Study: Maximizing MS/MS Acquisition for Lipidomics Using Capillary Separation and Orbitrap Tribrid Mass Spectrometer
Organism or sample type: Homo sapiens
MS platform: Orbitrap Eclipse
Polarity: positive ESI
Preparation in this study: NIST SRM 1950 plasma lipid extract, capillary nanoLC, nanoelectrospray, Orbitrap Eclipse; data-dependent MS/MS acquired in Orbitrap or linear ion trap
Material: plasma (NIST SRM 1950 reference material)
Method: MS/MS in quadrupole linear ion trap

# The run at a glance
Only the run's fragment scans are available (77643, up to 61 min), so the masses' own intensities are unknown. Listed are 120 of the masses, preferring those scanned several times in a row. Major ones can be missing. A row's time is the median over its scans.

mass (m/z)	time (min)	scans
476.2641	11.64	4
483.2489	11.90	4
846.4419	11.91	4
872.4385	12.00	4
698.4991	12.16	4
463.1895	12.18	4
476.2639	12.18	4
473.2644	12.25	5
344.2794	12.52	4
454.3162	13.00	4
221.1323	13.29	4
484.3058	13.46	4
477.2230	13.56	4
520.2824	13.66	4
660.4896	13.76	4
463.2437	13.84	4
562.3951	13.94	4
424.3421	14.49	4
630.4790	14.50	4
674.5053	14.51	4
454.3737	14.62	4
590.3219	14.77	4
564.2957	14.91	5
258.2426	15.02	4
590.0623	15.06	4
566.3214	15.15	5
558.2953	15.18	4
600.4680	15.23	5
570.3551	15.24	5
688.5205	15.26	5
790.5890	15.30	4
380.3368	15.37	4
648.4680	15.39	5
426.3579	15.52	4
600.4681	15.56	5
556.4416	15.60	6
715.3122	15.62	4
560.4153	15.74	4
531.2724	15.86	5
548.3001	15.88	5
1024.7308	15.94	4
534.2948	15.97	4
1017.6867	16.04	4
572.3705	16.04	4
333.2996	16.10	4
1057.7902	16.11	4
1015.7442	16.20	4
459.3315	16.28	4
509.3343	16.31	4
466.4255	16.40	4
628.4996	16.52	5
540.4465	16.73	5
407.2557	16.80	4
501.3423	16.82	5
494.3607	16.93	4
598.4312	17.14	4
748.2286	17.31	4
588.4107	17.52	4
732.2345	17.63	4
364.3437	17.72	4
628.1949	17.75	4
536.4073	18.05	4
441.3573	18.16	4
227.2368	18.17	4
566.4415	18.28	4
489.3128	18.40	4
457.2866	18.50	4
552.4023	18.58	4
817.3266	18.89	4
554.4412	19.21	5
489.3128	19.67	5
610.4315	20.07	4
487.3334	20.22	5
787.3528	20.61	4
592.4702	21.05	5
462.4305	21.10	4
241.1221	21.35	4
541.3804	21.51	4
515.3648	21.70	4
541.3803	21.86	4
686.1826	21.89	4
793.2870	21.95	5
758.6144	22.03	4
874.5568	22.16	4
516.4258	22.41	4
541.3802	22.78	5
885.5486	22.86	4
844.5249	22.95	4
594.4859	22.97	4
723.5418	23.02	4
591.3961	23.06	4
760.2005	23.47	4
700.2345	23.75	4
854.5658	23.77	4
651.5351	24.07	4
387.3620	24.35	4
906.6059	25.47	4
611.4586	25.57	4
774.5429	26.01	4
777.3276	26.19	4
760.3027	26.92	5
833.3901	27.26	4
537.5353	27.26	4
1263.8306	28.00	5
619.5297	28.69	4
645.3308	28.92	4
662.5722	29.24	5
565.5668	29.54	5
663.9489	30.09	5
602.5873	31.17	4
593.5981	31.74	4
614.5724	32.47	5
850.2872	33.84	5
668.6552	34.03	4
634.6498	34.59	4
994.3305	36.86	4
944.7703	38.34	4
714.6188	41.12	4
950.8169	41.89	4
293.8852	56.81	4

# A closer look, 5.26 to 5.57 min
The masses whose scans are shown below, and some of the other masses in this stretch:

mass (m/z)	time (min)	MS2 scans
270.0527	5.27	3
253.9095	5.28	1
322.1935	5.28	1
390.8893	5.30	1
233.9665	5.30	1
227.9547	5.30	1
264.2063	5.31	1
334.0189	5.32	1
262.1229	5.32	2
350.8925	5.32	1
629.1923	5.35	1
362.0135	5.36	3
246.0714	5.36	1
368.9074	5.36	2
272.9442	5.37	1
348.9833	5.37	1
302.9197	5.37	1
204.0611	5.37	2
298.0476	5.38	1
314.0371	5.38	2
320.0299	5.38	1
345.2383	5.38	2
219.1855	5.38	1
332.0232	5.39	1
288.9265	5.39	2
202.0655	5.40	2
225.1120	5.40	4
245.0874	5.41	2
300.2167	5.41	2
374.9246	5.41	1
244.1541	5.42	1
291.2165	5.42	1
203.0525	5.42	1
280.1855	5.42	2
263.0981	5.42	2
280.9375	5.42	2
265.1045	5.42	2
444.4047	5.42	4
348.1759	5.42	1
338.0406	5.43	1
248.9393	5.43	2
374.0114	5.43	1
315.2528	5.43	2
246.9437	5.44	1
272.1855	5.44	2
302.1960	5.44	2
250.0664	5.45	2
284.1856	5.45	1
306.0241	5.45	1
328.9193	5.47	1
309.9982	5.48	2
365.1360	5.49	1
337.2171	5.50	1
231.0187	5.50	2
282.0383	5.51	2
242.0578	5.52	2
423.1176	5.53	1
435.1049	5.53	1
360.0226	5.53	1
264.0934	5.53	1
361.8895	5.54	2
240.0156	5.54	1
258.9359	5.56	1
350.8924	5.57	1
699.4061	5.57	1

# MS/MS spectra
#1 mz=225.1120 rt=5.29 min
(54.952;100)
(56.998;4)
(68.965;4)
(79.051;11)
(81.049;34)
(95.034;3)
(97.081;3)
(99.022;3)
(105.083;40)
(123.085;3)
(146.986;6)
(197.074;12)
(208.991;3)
Composition C12H17O4+; not identified further. A better scan would help confirm this. Much of the strong signal is not assigned to this ion.

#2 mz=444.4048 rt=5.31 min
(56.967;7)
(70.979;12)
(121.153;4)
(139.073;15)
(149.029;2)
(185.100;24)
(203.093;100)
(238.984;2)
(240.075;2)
Composition C26H54NO4+; not identified further. A better scan would help confirm this.

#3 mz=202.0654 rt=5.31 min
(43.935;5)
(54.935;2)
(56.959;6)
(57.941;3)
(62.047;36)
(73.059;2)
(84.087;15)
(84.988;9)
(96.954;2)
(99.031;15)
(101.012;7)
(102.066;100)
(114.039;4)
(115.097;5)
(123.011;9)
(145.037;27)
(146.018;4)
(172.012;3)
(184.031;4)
Not annotated.

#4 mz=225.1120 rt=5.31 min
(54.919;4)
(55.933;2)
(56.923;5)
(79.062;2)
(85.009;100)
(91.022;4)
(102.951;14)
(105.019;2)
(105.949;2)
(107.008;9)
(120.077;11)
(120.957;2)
Composition C12H17O4+; not identified further. A better scan would help confirm this. Much of the strong signal is not assigned to this ion.

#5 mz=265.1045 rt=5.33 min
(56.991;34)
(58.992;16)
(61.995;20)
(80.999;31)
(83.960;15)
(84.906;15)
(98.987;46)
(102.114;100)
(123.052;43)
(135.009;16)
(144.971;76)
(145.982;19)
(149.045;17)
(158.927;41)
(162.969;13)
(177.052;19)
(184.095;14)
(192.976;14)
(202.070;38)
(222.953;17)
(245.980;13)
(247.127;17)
Unassigned.

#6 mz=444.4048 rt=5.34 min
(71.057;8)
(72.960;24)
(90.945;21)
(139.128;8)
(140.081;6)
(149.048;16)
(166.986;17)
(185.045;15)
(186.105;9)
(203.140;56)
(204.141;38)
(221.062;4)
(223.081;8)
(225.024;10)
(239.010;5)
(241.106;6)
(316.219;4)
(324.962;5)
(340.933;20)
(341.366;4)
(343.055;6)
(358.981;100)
Composition C26H54NO4+; not identified further. A better scan would help confirm this. Much of the strong signal is not assigned to this ion.

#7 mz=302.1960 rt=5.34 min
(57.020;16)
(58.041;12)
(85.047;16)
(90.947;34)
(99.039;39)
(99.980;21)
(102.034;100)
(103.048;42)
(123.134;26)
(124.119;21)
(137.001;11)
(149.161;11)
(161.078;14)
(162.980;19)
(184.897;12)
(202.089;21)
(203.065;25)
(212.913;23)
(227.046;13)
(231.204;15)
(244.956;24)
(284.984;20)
Ion formula probably C15H28NO5+. Much of the strong signal is not assigned to this ion.

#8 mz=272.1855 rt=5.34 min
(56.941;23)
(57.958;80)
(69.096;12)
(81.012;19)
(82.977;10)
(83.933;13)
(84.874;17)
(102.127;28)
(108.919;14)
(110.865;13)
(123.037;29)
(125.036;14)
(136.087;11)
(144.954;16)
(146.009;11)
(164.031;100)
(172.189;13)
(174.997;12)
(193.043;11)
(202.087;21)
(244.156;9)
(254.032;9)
Ion formula probably C14H26NO4+. Much of the strong signal is not assigned to this ion.

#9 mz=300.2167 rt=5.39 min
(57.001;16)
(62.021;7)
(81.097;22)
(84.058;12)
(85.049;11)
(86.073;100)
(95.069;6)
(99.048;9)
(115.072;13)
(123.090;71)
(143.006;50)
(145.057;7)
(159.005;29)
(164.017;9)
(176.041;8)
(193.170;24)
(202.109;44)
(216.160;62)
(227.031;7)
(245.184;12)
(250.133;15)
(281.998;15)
Ion formula probably C16H30NO4+. A better scan would help confirm this.

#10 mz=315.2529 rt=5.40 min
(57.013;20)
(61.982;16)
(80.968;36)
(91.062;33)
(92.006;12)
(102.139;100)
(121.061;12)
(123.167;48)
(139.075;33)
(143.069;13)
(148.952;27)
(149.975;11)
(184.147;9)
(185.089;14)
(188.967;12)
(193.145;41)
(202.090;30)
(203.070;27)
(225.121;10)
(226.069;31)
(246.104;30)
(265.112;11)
Peaks explained: 143.069 C7H11O3+, 139.075 C8H11O2+. Ion formula probably C18H35O4+. Much of the strong signal is not assigned to this ion.

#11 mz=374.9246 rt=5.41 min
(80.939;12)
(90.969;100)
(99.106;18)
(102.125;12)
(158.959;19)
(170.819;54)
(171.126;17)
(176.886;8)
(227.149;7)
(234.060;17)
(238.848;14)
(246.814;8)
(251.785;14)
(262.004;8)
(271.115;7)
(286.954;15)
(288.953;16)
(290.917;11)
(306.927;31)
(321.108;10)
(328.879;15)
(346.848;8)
Reads as inorganic or metal-containing ion.

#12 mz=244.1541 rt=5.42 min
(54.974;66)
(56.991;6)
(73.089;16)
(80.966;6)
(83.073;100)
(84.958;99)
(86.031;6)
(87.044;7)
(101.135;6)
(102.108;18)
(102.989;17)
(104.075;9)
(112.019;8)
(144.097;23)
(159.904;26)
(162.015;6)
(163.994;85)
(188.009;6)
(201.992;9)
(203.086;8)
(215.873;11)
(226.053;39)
Ion formula probably C12H22NO4+. Much of the strong signal is not assigned to this ion.

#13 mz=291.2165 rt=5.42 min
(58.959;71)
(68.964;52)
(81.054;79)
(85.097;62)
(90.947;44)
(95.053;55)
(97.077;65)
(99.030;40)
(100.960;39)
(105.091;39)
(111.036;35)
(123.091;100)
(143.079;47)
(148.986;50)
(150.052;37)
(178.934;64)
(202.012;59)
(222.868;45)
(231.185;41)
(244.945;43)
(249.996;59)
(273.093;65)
Unassigned.

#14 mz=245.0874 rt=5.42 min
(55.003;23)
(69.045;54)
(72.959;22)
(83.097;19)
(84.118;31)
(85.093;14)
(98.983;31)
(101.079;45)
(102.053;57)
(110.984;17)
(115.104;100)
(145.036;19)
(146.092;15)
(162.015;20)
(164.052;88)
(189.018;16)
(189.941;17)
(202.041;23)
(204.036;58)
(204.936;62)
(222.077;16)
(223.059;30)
Unassigned.

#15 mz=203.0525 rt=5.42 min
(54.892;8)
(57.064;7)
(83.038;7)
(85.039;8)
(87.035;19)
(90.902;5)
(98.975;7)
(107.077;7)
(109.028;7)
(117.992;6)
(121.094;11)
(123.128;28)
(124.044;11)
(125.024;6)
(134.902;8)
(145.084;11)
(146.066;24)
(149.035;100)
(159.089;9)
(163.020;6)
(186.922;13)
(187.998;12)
No confident match or formula.

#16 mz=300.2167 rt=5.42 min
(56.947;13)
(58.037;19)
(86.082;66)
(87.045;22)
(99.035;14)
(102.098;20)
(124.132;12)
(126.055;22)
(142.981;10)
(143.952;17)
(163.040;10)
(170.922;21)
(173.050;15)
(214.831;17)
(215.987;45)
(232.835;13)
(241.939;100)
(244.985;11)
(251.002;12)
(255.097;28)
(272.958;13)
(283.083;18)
Ion formula probably C16H30NO4+. A better scan would help confirm this. Much of the strong signal is not assigned to this ion.

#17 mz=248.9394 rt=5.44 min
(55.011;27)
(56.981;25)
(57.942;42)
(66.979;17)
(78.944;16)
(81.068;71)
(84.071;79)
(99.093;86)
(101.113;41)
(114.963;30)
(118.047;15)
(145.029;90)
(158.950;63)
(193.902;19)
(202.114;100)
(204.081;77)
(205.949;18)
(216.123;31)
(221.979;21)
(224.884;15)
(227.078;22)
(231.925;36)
Not annotated.

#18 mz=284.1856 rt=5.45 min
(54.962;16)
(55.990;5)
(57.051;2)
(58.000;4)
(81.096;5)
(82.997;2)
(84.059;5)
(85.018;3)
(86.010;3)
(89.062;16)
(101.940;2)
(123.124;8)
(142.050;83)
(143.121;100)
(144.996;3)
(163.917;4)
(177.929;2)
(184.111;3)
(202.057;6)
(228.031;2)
Ion formula probably C15H26NO4+. Much of the strong signal is not assigned to this ion.

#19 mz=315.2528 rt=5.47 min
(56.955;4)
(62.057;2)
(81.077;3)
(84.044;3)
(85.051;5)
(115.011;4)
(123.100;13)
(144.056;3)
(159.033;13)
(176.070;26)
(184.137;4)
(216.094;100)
Ion formula probably C18H35O4+. A better scan would help confirm this. Much of the strong signal is not assigned to this ion.

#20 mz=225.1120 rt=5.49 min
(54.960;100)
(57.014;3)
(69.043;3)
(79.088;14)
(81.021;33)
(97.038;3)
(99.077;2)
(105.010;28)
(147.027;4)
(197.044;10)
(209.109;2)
Composition C12H17O4+; not identified further. A better scan would help confirm this. Much of the strong signal is not assigned to this ion.

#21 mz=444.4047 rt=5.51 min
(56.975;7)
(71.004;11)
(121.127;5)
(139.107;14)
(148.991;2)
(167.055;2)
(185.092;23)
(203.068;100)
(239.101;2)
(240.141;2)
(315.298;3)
Composition C26H54NO4+; not identified further. A better scan would help confirm this. Much of the strong signal is not assigned to this ion.

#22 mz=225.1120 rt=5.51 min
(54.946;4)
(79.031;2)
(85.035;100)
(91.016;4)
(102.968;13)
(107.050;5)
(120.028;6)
Composition C12H17O4+; not identified further. A better scan would help confirm this. Much of the strong signal is not assigned to this ion.

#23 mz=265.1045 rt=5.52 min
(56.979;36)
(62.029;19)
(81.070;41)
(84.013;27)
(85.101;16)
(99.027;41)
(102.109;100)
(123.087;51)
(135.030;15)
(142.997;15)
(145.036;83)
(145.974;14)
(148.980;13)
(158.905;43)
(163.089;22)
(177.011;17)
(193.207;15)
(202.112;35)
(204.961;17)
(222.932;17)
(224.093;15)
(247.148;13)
No annotation.

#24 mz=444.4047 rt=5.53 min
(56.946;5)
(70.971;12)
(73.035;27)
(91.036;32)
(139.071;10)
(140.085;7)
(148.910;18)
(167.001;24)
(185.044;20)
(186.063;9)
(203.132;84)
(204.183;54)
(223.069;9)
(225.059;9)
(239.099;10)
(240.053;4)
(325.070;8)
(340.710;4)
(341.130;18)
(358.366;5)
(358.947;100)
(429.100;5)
Ion formula probably C26H54NO4+. Much of the strong signal is not assigned to this ion.

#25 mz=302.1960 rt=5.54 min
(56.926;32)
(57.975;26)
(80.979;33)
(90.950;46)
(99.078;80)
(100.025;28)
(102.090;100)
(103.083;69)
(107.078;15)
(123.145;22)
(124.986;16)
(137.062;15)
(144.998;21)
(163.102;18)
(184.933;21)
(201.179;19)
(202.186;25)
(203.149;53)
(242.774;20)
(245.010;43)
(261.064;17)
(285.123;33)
Ion formula probably C15H28NO5+. Much of the strong signal is not assigned to this ion.

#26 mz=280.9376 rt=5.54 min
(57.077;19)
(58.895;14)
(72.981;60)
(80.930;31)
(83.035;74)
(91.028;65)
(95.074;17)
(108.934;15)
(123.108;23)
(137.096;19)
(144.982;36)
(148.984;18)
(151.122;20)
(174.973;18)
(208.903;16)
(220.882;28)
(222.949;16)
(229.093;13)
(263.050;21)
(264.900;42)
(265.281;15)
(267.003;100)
Not annotated.

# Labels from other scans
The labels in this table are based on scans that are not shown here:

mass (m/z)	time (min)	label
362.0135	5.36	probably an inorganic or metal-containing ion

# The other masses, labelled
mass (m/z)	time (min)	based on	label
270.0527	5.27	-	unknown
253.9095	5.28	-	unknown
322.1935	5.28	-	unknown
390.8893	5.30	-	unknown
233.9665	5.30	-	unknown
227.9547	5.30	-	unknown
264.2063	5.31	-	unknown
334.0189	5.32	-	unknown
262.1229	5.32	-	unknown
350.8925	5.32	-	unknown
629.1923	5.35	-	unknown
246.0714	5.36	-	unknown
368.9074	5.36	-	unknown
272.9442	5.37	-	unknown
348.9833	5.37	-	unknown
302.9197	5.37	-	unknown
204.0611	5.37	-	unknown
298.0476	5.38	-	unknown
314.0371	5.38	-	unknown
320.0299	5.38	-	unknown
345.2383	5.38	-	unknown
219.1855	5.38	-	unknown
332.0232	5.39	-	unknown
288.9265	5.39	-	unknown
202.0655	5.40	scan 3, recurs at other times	unknown (perhaps background, or a peak's tail)
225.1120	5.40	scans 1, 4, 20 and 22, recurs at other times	probably C12H17O4+ (the spectrum may be mixed) (perhaps background, or a peak's tail)
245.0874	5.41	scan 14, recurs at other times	unknown (perhaps background, or a peak's tail)
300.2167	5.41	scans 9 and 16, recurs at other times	tentatively C16H30NO4+ (perhaps background, or a peak's tail)
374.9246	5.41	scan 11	probably an inorganic or metal-containing ion
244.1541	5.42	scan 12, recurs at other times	tentatively C12H22NO4+ (the spectrum may be mixed) (perhaps background, or a peak's tail)
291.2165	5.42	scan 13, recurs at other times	unknown (perhaps background, or a peak's tail)
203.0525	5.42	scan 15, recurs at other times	unknown (perhaps background, or a peak's tail)
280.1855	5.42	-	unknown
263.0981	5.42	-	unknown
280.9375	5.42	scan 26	unknown
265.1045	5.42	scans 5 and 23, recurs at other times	unknown (perhaps background, or a peak's tail)
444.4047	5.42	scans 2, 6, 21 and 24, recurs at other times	probably C26H54NO4+ (perhaps background, or a peak's tail)
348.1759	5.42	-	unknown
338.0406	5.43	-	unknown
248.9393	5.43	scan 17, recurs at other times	unknown (perhaps background, or a peak's tail)
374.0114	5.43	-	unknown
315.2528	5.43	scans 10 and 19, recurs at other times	tentatively C18H35O4+ (the spectrum may be mixed) (perhaps background, or a peak's tail)
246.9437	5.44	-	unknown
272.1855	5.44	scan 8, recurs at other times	tentatively C14H26NO4+ (the spectrum may be mixed) (perhaps background, or a peak's tail)
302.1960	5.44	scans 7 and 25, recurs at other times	tentatively C15H28NO5+ (the spectrum may be mixed) (perhaps background, or a peak's tail)
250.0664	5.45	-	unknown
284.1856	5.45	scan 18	tentatively C15H26NO4+ (the spectrum may be mixed)
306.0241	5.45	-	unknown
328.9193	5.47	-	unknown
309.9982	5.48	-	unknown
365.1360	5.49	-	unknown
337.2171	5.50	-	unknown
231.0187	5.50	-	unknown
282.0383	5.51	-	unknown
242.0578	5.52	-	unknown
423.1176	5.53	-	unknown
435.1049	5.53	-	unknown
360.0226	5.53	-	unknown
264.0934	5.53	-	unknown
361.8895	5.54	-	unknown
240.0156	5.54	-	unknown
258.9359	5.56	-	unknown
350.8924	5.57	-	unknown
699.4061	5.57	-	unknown